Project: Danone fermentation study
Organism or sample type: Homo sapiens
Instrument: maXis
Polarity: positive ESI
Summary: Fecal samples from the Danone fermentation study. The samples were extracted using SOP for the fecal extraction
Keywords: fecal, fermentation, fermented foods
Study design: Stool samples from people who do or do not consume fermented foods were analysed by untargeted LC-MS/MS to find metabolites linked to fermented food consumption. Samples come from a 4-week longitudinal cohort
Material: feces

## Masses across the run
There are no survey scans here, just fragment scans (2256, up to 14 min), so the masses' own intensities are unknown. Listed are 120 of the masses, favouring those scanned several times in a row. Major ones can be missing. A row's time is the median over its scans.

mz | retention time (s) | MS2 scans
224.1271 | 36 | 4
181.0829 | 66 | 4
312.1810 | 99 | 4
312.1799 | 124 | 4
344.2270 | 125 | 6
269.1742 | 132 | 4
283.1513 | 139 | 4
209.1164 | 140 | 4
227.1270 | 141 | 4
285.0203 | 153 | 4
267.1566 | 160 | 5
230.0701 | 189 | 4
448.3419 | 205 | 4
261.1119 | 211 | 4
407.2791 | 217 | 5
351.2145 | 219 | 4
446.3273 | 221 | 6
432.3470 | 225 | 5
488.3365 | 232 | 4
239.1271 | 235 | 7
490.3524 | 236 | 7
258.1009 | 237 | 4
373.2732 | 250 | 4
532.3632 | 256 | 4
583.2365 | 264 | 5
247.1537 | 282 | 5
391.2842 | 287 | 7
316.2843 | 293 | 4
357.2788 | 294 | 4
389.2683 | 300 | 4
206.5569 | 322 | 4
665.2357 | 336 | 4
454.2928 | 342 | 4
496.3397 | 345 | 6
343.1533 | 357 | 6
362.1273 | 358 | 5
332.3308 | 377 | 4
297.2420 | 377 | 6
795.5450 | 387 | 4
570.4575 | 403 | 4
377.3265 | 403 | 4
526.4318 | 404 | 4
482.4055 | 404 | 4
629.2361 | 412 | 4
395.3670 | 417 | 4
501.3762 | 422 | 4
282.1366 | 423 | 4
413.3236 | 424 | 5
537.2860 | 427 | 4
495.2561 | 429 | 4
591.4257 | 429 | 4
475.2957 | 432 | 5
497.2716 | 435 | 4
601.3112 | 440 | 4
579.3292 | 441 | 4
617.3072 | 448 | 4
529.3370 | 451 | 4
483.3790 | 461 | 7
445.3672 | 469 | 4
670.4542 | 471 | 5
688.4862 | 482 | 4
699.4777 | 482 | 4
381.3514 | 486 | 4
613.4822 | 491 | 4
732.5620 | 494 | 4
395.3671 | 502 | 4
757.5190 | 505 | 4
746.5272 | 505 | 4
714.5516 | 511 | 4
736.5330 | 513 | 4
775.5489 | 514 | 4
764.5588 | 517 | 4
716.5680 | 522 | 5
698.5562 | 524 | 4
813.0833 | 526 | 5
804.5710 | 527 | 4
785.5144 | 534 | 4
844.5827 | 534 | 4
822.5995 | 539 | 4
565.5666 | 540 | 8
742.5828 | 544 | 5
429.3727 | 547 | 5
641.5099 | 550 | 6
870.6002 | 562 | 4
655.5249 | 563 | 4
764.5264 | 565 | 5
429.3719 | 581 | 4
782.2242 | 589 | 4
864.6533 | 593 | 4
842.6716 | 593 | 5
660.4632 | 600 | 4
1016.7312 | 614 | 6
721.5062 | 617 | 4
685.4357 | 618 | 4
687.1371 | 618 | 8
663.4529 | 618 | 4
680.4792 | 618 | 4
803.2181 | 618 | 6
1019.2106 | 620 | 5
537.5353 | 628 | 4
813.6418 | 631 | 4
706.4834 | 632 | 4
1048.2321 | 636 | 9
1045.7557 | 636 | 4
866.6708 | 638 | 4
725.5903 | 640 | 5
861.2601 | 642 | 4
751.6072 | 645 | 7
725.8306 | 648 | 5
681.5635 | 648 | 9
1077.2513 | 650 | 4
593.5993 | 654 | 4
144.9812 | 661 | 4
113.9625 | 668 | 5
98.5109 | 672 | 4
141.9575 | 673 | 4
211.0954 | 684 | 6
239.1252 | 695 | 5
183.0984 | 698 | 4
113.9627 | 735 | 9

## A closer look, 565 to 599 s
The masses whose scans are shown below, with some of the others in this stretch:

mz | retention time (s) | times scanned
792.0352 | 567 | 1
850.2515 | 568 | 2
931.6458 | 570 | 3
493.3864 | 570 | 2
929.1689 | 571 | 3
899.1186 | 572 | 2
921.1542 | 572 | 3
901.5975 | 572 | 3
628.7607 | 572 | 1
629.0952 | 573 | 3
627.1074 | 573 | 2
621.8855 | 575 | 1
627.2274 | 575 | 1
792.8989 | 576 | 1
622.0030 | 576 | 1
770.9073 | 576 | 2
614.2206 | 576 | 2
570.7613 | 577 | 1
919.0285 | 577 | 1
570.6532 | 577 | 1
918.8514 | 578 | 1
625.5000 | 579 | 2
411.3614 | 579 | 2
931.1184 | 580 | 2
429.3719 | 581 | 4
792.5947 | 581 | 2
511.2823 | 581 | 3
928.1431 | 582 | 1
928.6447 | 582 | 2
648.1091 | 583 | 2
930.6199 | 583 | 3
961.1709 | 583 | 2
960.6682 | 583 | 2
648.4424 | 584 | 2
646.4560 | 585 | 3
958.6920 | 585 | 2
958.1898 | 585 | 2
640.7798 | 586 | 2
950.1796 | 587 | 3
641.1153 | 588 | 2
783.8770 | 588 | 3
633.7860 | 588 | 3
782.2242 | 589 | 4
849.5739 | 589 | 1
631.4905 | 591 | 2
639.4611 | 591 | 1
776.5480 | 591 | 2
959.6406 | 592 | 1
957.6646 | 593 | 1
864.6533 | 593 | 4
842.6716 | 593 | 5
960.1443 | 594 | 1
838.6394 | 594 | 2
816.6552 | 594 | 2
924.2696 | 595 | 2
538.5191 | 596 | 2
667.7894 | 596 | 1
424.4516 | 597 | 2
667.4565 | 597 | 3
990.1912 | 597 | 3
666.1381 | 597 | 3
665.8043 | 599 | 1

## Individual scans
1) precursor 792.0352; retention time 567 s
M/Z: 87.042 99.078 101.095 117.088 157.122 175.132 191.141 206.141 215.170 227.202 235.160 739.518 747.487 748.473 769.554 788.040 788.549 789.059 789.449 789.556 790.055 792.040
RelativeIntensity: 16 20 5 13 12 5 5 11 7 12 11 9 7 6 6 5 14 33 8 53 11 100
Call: Fragments with one fitting formula: 157.122 C9H17O2+. No formula scored well. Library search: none.

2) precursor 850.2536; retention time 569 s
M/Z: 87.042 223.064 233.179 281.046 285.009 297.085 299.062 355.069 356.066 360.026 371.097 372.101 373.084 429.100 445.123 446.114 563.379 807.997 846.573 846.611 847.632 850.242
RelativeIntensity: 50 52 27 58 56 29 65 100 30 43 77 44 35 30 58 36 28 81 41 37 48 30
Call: Likely siloxane background ion. A better scan would help confirm this. (p = 0.93)

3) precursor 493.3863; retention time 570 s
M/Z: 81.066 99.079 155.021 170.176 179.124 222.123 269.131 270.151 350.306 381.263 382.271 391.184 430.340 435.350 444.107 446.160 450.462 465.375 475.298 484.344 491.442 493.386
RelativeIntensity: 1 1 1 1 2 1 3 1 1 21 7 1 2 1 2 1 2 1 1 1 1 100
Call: Ion formula probably C28H54NaO5+. A better scan would help confirm this.

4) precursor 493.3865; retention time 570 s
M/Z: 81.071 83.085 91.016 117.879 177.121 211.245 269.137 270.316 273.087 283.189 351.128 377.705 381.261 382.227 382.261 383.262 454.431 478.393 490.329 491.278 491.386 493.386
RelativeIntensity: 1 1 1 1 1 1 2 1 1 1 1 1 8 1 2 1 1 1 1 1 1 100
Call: Ion C28H54NaO5+, likely [M+Na]+ of C28H54O5; structure open. A better scan would help confirm this. (p = 0.77).
Candidates for C28H54O5 [M+Na]+, with the chance of each: 0.17 2-ethylhexyl 6-[6-(2-ethylhexoxy)-6-oxohexoxy]hexanoate, CCCCC(CC)COC(=O)CCCCCOCCCCCC(=O)OCC(CC)CCCC; 0.83 something else
Peak assignments: 493.386: precursor; 381.261: C20H38NaO5+; 283.189: C16H27O4+; 91.016: C4H4NaO+; 83.085: C6H11+

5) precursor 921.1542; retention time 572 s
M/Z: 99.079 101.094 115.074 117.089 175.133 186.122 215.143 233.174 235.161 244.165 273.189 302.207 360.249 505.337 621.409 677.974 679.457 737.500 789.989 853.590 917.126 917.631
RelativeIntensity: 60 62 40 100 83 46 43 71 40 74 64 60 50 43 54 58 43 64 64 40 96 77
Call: No formula scored well. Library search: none.

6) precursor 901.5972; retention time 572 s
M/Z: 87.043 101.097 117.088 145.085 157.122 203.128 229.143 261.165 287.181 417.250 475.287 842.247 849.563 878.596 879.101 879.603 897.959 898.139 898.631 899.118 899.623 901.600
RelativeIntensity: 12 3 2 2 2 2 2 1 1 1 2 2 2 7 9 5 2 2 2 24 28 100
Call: Fragments with one fitting formula: 157.122 C9H17O2+, 87.043 C4H7O2+. No formula scored well. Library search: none.

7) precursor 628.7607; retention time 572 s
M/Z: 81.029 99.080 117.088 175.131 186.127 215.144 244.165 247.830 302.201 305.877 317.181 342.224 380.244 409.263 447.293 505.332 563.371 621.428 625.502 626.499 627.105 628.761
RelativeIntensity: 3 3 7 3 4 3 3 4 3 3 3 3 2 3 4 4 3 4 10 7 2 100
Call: Likely inorganic or metal-containing ion. A better scan would help confirm this. (p = 0.78)

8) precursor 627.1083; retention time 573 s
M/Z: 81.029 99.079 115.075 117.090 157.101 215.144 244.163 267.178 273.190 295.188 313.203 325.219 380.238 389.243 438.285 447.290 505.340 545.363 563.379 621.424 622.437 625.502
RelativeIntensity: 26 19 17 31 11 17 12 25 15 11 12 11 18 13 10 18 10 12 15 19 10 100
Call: Fragments with one fitting formula: 157.101 C12H13+, 115.075 C6H11O2+. No formula scored well. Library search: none.

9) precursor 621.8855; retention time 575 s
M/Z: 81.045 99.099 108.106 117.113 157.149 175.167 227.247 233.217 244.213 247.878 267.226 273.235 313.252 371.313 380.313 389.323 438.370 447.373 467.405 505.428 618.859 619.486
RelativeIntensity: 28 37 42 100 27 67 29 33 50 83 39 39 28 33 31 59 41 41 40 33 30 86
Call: Fragments with one fitting formula: 117.113 C4H13N4+, 81.045 C4H5N2+. No formula scored well. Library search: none.

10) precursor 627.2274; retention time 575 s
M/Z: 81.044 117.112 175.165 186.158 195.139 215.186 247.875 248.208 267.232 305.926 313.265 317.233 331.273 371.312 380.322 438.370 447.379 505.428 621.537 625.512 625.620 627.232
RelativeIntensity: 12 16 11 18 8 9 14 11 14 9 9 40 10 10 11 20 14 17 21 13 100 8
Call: Fragments with one fitting formula: 117.112 C4H13N4+, 81.044 C4H5N2+. No formula scored well. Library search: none.

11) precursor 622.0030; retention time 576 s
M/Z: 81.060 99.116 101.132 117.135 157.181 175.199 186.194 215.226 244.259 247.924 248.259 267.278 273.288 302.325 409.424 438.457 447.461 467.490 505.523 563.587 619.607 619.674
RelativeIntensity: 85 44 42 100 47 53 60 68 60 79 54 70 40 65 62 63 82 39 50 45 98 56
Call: Fragments with one fitting formula: 101.132 C7H17+, 99.116 C7H15+. No formula scored well. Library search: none.

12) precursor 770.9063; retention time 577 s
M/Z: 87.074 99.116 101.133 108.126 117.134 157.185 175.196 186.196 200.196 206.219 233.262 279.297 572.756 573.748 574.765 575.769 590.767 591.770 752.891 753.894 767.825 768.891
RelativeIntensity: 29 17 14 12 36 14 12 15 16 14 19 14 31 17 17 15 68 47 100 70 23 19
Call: Neutral losses: H2O to 752.891. Fragments with one fitting formula: 99.116 C7H15+. No formula scored well. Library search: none.

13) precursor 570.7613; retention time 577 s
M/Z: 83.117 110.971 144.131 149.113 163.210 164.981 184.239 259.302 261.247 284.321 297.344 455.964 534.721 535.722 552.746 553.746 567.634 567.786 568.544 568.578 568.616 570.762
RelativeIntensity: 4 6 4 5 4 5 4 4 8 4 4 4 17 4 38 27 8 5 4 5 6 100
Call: Likely inorganic or metal-containing ion. (p = 0.65)

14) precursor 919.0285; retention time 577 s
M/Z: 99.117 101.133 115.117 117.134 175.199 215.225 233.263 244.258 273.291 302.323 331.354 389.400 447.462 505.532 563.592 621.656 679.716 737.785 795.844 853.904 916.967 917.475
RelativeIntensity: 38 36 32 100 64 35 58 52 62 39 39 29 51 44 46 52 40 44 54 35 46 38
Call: Fragments with one fitting formula: 101.133 C7H17+, 99.117 C7H15+. No formula scored well. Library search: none.

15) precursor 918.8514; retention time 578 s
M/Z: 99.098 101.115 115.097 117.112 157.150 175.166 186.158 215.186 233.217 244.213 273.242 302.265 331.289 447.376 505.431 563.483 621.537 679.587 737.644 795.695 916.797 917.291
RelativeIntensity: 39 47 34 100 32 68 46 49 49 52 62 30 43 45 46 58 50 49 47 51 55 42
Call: Fragments with one fitting formula: 117.112 C4H13N4+, 115.097 C4H11N4+. No formula scored well. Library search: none.

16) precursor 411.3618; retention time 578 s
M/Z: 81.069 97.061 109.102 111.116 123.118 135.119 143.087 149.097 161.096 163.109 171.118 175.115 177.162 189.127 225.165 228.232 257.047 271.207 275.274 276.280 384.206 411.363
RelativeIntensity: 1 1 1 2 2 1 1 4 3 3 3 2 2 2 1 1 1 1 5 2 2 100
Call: Fragments with one fitting formula: 111.116 C8H15+, 81.069 C6H9+. No formula scored well. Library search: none.

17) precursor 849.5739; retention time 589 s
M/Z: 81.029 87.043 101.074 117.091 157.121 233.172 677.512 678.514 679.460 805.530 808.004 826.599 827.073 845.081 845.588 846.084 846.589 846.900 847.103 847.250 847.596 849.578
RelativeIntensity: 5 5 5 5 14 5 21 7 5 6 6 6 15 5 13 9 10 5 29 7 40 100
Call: Fragments with one fitting formula: 117.091 C6H13O2+, 87.043 C4H7O2+. No formula scored well. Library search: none.

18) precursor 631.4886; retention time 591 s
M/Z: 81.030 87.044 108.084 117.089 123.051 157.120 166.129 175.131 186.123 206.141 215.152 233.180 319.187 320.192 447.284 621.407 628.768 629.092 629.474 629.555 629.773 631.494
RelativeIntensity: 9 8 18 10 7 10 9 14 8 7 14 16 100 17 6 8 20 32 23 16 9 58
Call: Fragments with one fitting formula: 87.044 C4H7O2+. No formula scored well. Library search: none.

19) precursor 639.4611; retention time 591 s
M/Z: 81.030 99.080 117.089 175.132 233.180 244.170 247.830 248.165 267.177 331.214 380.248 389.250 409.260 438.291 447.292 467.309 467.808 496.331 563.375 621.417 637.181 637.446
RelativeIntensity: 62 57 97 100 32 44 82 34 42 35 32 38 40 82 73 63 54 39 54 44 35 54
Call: Fragments with one fitting formula: 99.080 C6H11O+. No formula scored well. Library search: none.

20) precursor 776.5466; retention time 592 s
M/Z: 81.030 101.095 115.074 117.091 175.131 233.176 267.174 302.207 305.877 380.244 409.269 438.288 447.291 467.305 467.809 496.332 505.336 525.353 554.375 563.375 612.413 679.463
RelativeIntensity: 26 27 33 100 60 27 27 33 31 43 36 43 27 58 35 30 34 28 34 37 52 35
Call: Fragments with one fitting formula: 117.091 C6H13O2+. No formula scored well. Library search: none.

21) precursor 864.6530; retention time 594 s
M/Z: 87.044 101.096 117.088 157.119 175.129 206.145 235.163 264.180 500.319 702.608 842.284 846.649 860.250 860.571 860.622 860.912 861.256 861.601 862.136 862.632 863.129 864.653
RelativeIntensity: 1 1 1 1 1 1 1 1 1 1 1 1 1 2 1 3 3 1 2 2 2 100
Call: Ion formula C48H91NNaO10+; adduct and structure open. This ion alone may not settle the call.

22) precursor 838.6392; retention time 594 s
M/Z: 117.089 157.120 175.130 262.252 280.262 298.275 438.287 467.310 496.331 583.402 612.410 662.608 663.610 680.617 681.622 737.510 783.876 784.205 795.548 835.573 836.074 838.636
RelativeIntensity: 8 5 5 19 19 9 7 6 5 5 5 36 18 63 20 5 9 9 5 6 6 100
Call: [M+Na]+ of HexCer 40:1;O4, C46H89NO10. This ion alone may not settle the call. (p = 0.91).
Peak assignments: 838.636: precursor; 737.510: C40H74NaO10+; 680.617: C42H82NO5+; 662.608: C42H80NO4+; 280.262: C18H34NO+; 262.252: C18H32N+; 117.089: C6H13O2+

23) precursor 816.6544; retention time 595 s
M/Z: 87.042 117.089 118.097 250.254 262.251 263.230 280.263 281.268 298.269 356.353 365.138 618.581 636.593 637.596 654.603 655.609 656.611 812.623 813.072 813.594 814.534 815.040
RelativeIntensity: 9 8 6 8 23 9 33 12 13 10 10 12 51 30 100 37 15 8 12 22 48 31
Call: Elutes with scan 22, and the two masses fit one molecule, C46H89NO10, as [M+Na]+ there and [M+H]+ here. A weak lead: HexCer 40:1;O4, C46H89NO10, [M+H]+. (p = 0.50).
Peak assignments: 654.603: C40H80NO5+; 636.593: C40H78NO4+; 618.581: C40H76NO3+; 280.263: C18H34NO+; 262.251: C18H32N+; 117.089: C6H13O2+

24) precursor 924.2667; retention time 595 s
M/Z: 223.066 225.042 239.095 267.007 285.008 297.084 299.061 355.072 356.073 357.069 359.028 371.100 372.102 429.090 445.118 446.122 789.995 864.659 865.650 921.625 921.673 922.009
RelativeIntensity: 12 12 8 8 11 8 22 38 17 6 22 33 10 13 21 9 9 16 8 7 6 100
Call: Likely siloxane background ion. (p = 0.95)

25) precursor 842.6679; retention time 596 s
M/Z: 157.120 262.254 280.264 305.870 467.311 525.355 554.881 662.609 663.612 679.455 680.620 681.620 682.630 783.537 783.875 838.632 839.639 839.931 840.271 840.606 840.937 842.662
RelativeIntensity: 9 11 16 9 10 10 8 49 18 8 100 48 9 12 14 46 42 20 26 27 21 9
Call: Ion formula C48H92NO10+; adduct and structure open. A better scan would help confirm this.

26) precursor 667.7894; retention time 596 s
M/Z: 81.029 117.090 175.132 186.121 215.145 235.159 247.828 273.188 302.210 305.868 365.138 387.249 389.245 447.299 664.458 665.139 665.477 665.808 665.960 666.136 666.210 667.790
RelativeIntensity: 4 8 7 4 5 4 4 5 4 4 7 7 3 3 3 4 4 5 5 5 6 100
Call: Likely inorganic or metal-containing ion. A better scan would help confirm this. (p = 0.78)

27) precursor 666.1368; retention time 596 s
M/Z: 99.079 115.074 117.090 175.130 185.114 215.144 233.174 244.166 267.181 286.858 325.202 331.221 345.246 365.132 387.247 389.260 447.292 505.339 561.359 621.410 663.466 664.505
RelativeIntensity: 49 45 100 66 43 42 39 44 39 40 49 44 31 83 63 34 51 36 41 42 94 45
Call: Likely inorganic or metal-containing ion. A better scan would help confirm this. (p = 0.73)

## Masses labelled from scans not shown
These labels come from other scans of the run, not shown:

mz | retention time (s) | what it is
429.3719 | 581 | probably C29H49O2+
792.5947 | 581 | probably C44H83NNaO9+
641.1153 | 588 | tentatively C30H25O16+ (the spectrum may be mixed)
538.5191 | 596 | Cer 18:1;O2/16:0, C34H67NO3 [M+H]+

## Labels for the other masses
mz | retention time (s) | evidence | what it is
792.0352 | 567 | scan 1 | unlabelled
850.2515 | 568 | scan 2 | probably a siloxane background ion
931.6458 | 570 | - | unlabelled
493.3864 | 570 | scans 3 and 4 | probably C28H54O5 [M+Na]+
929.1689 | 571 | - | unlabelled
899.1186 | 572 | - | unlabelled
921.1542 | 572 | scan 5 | unlabelled
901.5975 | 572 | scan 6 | unlabelled
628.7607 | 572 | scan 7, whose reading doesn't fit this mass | unlabelled
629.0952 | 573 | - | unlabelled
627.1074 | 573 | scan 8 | unlabelled
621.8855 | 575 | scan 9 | unlabelled
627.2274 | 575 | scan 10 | unlabelled
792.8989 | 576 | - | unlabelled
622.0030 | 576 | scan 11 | unlabelled
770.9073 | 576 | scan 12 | unlabelled
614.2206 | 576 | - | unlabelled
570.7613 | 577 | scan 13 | probably an inorganic or metal-containing ion
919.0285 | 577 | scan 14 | unlabelled
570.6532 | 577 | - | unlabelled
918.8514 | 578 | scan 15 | unlabelled
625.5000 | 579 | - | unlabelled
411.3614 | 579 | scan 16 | unlabelled
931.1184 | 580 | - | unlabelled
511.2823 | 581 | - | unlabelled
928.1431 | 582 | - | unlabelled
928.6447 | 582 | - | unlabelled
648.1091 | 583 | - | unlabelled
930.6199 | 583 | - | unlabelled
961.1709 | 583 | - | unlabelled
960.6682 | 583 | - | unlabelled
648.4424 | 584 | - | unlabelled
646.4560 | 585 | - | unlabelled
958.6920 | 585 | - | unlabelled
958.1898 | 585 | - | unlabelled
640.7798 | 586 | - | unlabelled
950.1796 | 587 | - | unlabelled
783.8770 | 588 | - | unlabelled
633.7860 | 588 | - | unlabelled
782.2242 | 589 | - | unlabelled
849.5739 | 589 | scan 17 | unlabelled
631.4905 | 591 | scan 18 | unlabelled
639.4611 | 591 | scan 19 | unlabelled
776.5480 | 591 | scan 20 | unlabelled
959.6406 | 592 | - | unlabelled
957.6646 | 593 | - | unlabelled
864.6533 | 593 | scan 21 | probably C48H91NNaO10+
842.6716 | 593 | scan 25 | probably C48H92NO10+
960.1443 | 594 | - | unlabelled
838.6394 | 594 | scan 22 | likely HexCer 40:1;O4, C46H89NO10 [M+Na]+
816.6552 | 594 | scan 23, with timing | probably [M+H]+ of the molecule that gives 838.6394 (likely HexCer 40:1;O4)
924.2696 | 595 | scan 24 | probably a siloxane background ion
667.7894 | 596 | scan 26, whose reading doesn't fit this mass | unlabelled
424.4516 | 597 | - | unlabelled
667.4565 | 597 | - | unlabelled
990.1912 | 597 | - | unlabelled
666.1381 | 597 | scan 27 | probably an inorganic or metal-containing ion
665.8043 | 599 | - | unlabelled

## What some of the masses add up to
- At 594 s, 2 masses probably come from one molecule, likely HexCer 40:1;O4 (C46H89NO10): 838.6394 [M+Na]+ and 816.6552 [M+H]+.